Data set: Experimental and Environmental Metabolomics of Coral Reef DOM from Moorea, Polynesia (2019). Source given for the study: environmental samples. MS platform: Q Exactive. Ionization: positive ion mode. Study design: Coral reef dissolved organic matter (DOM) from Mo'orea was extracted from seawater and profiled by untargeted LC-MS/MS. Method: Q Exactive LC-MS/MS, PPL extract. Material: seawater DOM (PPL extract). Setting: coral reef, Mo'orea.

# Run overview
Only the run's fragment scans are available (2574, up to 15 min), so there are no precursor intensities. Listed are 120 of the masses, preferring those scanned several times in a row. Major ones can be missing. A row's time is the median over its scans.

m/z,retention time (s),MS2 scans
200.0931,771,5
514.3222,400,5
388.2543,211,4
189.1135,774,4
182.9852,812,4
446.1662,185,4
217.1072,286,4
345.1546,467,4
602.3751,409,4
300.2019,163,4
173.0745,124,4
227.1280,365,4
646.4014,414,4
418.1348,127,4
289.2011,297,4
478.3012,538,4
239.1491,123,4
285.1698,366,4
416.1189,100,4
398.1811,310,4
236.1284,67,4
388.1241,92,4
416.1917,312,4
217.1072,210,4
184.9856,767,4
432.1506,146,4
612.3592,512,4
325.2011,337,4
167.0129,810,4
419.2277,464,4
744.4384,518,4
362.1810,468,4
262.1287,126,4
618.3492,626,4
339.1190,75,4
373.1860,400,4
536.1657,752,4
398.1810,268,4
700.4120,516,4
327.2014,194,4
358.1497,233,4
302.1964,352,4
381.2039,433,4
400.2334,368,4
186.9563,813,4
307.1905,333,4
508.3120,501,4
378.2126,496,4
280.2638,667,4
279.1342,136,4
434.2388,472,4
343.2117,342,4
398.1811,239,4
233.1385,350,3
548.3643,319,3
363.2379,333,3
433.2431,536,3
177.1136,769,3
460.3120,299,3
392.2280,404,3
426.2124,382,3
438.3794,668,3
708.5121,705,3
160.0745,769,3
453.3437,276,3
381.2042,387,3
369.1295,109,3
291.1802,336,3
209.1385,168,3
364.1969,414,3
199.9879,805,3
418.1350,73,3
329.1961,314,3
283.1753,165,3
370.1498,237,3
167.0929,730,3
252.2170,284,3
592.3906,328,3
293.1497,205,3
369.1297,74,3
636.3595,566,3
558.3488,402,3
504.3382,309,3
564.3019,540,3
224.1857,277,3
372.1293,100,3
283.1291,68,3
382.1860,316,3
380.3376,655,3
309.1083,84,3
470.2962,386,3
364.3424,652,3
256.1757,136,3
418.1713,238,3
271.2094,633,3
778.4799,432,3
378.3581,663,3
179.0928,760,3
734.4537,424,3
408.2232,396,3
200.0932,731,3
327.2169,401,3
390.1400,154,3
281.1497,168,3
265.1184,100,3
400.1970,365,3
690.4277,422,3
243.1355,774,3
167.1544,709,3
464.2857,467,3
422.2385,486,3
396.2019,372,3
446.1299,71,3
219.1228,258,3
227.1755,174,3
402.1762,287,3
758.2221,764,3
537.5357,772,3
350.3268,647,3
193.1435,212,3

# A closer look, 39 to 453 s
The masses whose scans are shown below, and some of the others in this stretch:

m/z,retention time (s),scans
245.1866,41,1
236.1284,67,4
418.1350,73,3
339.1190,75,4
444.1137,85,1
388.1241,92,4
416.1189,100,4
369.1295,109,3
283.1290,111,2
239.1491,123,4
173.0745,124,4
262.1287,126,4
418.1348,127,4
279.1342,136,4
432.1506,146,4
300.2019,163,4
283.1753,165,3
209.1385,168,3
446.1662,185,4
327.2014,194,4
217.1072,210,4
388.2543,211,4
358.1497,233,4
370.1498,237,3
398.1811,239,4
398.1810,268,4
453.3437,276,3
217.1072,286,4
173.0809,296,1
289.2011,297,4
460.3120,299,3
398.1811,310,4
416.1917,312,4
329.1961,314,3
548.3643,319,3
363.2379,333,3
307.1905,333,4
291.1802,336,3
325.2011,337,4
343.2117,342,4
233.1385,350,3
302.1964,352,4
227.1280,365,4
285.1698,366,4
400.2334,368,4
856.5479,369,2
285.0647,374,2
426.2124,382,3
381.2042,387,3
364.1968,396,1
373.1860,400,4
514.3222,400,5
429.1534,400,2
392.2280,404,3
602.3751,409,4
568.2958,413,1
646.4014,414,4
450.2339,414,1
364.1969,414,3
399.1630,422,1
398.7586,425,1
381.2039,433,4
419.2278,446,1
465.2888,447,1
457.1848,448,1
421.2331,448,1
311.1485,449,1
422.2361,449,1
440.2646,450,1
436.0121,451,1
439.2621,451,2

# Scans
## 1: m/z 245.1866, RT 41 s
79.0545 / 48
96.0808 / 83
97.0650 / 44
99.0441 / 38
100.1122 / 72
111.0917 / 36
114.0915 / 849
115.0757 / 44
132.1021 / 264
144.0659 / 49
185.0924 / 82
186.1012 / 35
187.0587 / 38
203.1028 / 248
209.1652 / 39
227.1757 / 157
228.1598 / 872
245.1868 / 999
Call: Losses from the precursor: NH3 to 228.1598, H2O to 227.1757. [M+H]+ of C12H24N2O3, probably N-(6-aminohexanoyl)-6-aminohexanoic acid, NCCCCCC(=O)NCCCCCC(=O)O. Likely class: Fatty Acyls.
Candidates for C12H24N2O3 [M+H]+, with the chance of each: N-(6-aminohexanoyl)-6-aminohexanoic acid, NCCCCCC(=O)NCCCCCC(=O)O (71%); something else (29%)

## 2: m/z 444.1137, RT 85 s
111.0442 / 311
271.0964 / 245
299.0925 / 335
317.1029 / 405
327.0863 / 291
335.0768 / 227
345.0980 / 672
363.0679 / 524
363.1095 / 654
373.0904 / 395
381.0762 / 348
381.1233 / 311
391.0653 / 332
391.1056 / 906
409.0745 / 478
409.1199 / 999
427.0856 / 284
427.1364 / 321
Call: Low-mass fragments fit 111.0442 C6H7O2+.

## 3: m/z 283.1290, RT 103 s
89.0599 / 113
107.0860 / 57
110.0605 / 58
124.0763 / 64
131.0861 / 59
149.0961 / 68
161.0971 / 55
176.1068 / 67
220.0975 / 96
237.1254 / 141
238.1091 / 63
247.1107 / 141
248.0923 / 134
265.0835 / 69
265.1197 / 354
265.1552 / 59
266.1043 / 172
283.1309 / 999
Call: Losses from the precursor: H2O to 265.1197, H2O + NH3 to 248.0923. Low-mass fragments fit 149.0961 C10H13O+, 124.0763 C7H10NO+, 110.0605 C6H8NO+, 107.0860 C8H11+, 89.0599 C4H9O2+. Often a marker: 89.0599 (polyethylene glycol unit); isomers are possible.

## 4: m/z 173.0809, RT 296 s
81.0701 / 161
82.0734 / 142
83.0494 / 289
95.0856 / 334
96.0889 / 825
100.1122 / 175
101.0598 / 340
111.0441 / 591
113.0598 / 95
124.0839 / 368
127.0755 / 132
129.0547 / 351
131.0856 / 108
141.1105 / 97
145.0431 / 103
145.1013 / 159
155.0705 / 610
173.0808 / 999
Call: Losses from the precursor: H2O to 155.0705, CH2O2 to 127.0755, C2H4O2 to 113.0598. Fragment formulas: 155.0705 C8H11O3+, 129.0547 C6H9O3+, 111.0441 C6H7O2+, 101.0598 C5H9O2+. Ion formula C8H13O4+; adduct and structure open. May be an in-source fragment.

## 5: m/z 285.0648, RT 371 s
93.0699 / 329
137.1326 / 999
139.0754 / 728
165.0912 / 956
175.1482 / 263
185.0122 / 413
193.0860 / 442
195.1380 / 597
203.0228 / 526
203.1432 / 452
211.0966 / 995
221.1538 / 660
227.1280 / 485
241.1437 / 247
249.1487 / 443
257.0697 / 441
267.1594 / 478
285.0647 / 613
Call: Losses from the precursor: CO to 257.0697. Low-mass fragments fit 165.0912 C10H13O2+, 93.0699 C7H9+.

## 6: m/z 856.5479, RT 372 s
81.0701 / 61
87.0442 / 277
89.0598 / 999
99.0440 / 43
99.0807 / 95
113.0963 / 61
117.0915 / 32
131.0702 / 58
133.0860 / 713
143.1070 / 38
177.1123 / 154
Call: Assigned ions: 133.0860 C6H13O3+, 89.0598 C4H9O2+. Tentative composition C38H82NO19+.
Candidates for C38H78O19 [M+NH4]+, with the chance of each: CCC(CO)(COCCOCCOCCOCCOCCOCCOCCOCCO)COCCOCCOCCOCCOCCOCCOCCOCCO (in silico) (8%); OCCOCCOCCOCCOCCOCCOCCOCCOCCCCOCCOCCOCCOCCOCCOCCOCCOCCOCCO (4%); something else (88%)

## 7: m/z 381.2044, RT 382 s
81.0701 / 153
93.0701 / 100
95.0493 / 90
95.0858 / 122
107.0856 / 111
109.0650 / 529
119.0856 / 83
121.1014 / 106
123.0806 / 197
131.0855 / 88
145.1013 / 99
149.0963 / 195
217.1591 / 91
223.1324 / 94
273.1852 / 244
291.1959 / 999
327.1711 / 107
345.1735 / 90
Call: Tentative composition C19H34KO5+. This ion alone may not settle the call.

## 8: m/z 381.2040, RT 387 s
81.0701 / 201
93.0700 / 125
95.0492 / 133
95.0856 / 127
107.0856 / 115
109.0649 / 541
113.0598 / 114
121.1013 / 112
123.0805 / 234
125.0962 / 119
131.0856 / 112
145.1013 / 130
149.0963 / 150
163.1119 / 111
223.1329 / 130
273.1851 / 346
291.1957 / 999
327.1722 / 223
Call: Losses from the precursor: 3 H2O to 327.1722. Low-mass fragments fit 149.0963 C10H13O+, 123.0805 C8H11O+, 109.0649 C7H9O+, 95.0492 C6H7O+, 81.0701 C6H9+. Ranked ion formulas (unconfirmed): C22H30NaO4+ 0.11.

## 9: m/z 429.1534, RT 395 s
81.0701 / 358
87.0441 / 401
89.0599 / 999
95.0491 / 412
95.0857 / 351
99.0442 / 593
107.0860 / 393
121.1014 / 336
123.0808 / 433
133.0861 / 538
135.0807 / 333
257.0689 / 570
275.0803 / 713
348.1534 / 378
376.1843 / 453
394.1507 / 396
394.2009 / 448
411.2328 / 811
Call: Low-mass fragments fit 133.0861 C6H13O3+, 123.0808 C8H11O+, 99.0442 C5H7O2+, 95.0491 C6H7O+, 89.0599 C4H9O2+. Often a marker: 133.0861 (polyethylene glycol unit), 89.0599 (polyethylene glycol unit); isomers are possible.

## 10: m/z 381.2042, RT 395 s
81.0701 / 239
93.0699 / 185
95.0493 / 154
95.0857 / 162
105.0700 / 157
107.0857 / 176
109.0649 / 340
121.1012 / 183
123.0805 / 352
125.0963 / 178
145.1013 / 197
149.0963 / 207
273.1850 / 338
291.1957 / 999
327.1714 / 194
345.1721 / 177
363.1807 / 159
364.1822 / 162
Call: Tentative composition C19H34KO5+. This ion alone may not settle the call.

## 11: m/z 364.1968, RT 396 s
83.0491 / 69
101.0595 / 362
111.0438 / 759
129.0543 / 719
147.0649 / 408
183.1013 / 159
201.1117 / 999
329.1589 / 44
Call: Assigned product ions: 201.1117 C10H17O4+, 183.1013 C10H15O3+, 147.0649 C6H11O4+, 129.0543 C6H9O3+, 111.0438 C6H7O2+, 101.0595 C5H9O2+. [M+NH4]+ of C16H26O8; a weak lead is 6-[4-(5-carboxypentanoyloxy)butoxy]-6-oxohexanoic acid, O=C(O)CCCCC(=O)OCCCCOC(=O)CCCCC(=O)O or something close to it.
Candidates for C16H26O8 [M+NH4]+, with the chance of each: 6-[4-(5-carboxypentanoyloxy)butoxy]-6-oxohexanoic acid, O=C(O)CCCCC(=O)OCCCCOC(=O)CCCCC(=O)O (41%); 6-[3-(5-carboxypentanoyloxy)butoxy]-6-oxohexanoic acid, CC(CCOC(=O)CCCCC(=O)O)OC(=O)CCCCC(=O)O (15%); something else (44%)

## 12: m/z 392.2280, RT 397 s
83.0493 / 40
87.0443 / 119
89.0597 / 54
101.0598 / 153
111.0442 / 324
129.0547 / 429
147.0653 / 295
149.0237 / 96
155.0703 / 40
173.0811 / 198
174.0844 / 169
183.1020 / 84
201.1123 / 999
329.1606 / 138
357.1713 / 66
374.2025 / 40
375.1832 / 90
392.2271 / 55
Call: Assigned product ions: 201.1123 C10H17O4+, 129.0547 C6H9O3+, 111.0442 C6H7O2+. [M+NH4]+ of C18H30O8; a weak lead is 6-[6-(5-carboxypentanoyloxy)hexoxy]-6-oxohexanoic acid, O=C(O)CCCCC(=O)OCCCCCCOC(=O)CCCCC(=O)O or something close to it.
Candidates for C18H30O8 [M+NH4]+, with the chance of each: 6-[6-(5-carboxypentanoyloxy)hexoxy]-6-oxohexanoic acid, O=C(O)CCCCC(=O)OCCCCCCOC(=O)CCCCC(=O)O (11%); CCOC(=O)CCCCC(=O)OCCCCOC(=O)CCCCC(=O)O (in silico) (5%); something else (84%)

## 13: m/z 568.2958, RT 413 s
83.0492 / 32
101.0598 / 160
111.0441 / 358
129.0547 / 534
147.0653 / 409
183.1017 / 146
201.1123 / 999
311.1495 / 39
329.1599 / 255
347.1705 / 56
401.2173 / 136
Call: Assigned ions: 329.1599 C16H25O7+, 201.1123 C10H17O4+, 147.0653 C6H11O4+, 129.0547 C6H9O3+, 111.0441 C6H7O2+, 101.0598 C5H9O2+. Ion C25H46NO13+, likely [M+NH4]+ of C25H42O13; structure open.

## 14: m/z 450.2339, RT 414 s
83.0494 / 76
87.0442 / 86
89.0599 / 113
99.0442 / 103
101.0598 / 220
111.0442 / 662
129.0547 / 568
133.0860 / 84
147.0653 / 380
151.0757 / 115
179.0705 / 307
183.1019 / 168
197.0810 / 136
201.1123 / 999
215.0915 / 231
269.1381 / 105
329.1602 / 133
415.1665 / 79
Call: Peaks explained: 201.1123 C10H17O4+, 147.0653 C6H11O4+, 129.0547 C6H9O3+, 111.0442 C6H7O2+. Ion C20H36NO10+, likely [M+NH4]+ of C20H32O10; structure open.

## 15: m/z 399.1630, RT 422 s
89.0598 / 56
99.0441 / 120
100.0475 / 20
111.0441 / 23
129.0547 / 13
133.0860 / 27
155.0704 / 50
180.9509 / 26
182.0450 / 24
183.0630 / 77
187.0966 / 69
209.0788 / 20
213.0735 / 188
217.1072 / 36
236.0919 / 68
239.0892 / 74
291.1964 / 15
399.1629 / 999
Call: Peaks explained: 213.0735 C8H14NaO5+, 183.0630 C7H12NaO4+, 99.0441 C5H7O2+. Ion C17H28NaO9+, likely [M+Na]+ of C17H28O9; structure open.

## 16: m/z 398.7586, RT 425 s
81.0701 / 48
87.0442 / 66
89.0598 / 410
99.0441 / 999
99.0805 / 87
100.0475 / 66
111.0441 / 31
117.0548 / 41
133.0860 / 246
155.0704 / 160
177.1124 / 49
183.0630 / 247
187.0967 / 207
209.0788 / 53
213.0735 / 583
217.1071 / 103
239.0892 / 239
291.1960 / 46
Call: Low-mass fragments fit 155.0704 C8H11O3+, 133.0860 C6H13O3+, 99.0805 C6H11O+, 99.0441 C5H7O2+, 89.0598 C4H9O2+. Often a marker: 133.0860 (polyethylene glycol unit), 89.0598 (polyethylene glycol unit); isomers are possible.

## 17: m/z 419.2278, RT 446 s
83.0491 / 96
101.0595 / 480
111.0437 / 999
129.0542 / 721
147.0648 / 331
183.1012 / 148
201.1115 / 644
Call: Fragment formulas: 201.1115 C10H17O4+, 183.1012 C10H15O3+, 147.0648 C6H11O4+, 129.0542 C6H9O3+, 111.0437 C6H7O2+, 101.0595 C5H9O2+. Tentatively (AA-BD)2 linear, O=C(O)CCCCC(=O)OCCCCOC(=O)CCCCC(=O)OCCCCO (C20H34O9, [M+H]+).
Candidates for C20H34O9 [M+H]+, with the chance of each: (AA-BD)2 linear, O=C(O)CCCCC(=O)OCCCCOC(=O)CCCCC(=O)OCCCCO (61%); something else (39%)

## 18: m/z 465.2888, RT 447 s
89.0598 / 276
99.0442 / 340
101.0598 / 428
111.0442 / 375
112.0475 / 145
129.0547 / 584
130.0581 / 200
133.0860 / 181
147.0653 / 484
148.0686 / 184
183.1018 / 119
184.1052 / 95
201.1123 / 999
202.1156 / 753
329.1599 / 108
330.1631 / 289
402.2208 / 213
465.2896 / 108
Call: Ion C22H42NO9+, likely [M+NH4]+ of C22H38O9; structure open. The selected precursor is its M+1 isotope peak.

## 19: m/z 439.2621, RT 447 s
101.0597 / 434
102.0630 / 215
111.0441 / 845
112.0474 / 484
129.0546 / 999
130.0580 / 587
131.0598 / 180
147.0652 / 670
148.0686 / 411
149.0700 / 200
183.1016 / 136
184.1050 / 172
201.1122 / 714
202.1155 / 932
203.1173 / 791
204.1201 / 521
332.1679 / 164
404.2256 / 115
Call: Losses from the precursor: H2O + NH3 to 404.2256. Low-mass fragments fit 147.0652 C6H11O4+, 129.0546 C6H9O3+, 111.0441 C6H7O2+, 101.0597 C5H9O2+.

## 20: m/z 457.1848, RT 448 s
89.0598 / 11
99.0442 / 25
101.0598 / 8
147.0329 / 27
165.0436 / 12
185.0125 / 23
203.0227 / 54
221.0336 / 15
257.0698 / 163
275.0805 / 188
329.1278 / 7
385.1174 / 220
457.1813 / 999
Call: Comes out with scan 17, and together they fit one molecule, C20H34O9, as [M+H]+ there and [M+K]+ here. Going by this scan only: Low-mass fragments fit 99.0442 C5H7O2+, 89.0598 C4H9O2+.

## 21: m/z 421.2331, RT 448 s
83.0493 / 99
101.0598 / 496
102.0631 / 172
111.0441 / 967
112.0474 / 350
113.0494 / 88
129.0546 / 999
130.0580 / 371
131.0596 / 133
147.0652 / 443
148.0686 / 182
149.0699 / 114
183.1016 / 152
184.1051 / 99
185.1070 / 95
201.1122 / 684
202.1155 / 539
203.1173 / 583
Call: Ranked ion formulas (unconfirmed): C18H39NaO7P+ 0.52. The first would be C18H39O7P as [M+Na]+. If C18H39NaO7P+: assigned product ions: 201.1122 C10H17O4+, 129.0546 C6H9O3+, 111.0441 C6H7O2+, 101.0598 C5H9O2+.

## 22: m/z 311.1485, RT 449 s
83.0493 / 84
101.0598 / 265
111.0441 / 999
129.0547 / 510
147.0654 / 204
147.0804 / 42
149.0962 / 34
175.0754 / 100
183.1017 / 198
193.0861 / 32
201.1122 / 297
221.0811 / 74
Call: Tentative composition C16H23O6+. This scan alone may not settle the call.

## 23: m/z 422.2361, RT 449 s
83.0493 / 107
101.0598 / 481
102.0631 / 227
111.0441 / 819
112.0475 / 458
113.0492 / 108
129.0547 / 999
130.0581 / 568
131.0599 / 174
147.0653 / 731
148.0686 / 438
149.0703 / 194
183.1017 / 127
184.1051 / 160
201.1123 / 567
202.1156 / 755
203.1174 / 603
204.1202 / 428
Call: Low-mass fragments fit 147.0653 C6H11O4+, 129.0547 C6H9O3+, 111.0441 C6H7O2+, 101.0598 C5H9O2+, 83.0493 C5H7O+.

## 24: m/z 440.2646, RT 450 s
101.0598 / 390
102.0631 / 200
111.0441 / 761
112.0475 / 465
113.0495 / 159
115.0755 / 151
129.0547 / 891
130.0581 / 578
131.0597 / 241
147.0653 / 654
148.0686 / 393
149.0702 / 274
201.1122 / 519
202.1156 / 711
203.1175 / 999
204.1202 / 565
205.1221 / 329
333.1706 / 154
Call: Ion formula C23H38NO7+; adduct and structure open. This scan alone may not settle the call. Some main peaks are unassigned, so the spectrum may be mixed.

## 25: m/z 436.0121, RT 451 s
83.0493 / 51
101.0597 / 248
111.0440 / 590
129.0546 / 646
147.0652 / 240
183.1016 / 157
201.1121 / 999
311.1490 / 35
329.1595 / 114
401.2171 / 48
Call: Low-mass fragments fit 147.0652 C6H11O4+, 129.0546 C6H9O3+, 111.0440 C6H7O2+, 101.0597 C5H9O2+, 83.0493 C5H7O+.

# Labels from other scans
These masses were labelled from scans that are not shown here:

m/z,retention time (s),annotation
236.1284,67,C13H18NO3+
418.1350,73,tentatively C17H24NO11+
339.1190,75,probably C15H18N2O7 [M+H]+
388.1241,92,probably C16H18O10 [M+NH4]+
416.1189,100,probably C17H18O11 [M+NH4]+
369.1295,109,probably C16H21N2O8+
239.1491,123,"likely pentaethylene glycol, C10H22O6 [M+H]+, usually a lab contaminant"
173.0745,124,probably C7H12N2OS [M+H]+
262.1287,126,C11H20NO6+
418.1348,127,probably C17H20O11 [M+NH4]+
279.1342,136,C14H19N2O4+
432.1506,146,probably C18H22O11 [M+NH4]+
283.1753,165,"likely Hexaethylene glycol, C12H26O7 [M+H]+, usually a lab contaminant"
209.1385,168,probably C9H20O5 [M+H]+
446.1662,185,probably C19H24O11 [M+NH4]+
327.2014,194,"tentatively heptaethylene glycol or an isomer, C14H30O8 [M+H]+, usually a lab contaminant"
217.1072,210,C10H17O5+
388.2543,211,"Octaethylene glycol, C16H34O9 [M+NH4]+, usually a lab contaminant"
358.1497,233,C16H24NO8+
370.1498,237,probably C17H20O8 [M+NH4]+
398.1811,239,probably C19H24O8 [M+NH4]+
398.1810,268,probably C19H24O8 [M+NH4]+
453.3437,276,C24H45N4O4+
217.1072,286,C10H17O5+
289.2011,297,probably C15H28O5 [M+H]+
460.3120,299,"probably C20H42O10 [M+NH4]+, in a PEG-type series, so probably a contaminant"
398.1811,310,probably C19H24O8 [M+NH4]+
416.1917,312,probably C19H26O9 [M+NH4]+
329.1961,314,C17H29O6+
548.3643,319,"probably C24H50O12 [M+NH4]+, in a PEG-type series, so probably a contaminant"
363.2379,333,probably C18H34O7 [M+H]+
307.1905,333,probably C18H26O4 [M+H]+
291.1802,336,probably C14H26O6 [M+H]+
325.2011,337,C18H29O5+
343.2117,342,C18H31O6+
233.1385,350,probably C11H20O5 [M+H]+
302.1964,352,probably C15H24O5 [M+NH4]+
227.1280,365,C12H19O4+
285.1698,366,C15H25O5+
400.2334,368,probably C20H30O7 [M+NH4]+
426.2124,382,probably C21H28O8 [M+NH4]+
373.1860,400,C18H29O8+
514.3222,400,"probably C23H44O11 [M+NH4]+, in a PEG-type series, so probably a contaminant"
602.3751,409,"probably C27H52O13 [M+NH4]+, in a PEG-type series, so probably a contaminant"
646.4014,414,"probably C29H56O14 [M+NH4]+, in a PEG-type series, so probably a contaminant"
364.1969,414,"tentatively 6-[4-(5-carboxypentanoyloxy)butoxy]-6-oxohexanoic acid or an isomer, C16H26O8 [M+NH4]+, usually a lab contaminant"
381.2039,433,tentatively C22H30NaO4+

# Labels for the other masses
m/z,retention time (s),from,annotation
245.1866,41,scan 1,"likely N-(6-aminohexanoyl)-6-aminohexanoic acid, C12H24N2O3 [M+H]+, usually a lab contaminant"
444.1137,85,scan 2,not assigned
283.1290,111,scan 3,not assigned
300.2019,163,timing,"probably [M+NH4]+ of the molecule that gives 283.1753 (likely Hexaethylene glycol), usually a lab contaminant"
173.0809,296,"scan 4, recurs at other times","C8H13O4+ (perhaps background, or a peak's tail)"
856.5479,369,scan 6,"tentatively C38H82NO19+, in a PEG-type series, so probably a contaminant"
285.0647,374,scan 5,not assigned
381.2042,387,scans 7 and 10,tentatively C19H34KO5+
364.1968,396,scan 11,"tentatively 6-[4-(5-carboxypentanoyloxy)butoxy]-6-oxohexanoic acid or an isomer, C16H26O8 [M+NH4]+, usually a lab contaminant"
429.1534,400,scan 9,not assigned
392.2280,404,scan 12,"tentatively 6-[6-(5-carboxypentanoyloxy)hexoxy]-6-oxohexanoic acid or an isomer, C18H30O8 [M+NH4]+, usually a lab contaminant"
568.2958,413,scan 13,probably C25H42O13 [M+NH4]+
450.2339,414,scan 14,probably C20H32O10 [M+NH4]+
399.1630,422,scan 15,probably C17H28O9 [M+Na]+
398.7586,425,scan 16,not assigned
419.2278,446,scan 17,"tentatively (AA-BD)2 linear, C20H34O9 [M+H]+, usually a lab contaminant"
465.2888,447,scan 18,perhaps an isotope peak of C22H42NO9+
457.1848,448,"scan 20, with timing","probably [M+K]+ of the molecule that gives 419.2278 (tentatively (AA-BD)2 linear), usually a lab contaminant"
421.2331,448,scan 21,not assigned
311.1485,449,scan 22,tentatively C16H23O6+
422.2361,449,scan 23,not assigned
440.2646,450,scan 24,probably C23H38NO7+ (the spectrum may be mixed)
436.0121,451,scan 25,not assigned
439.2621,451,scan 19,not assigned

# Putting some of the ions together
- At 165 s, 2 masses probably come from one molecule, likely Hexaethylene glycol (C12H26O7), usually a lab contaminant: 283.1753 [M+H]+ and 300.2019 [M+NH4]+.
- At 446 s, 2 masses probably come from one molecule, tentatively (AA-BD)2 linear (C20H34O9), usually a lab contaminant: 419.2278 [M+H]+ and 457.1848 [M+K]+.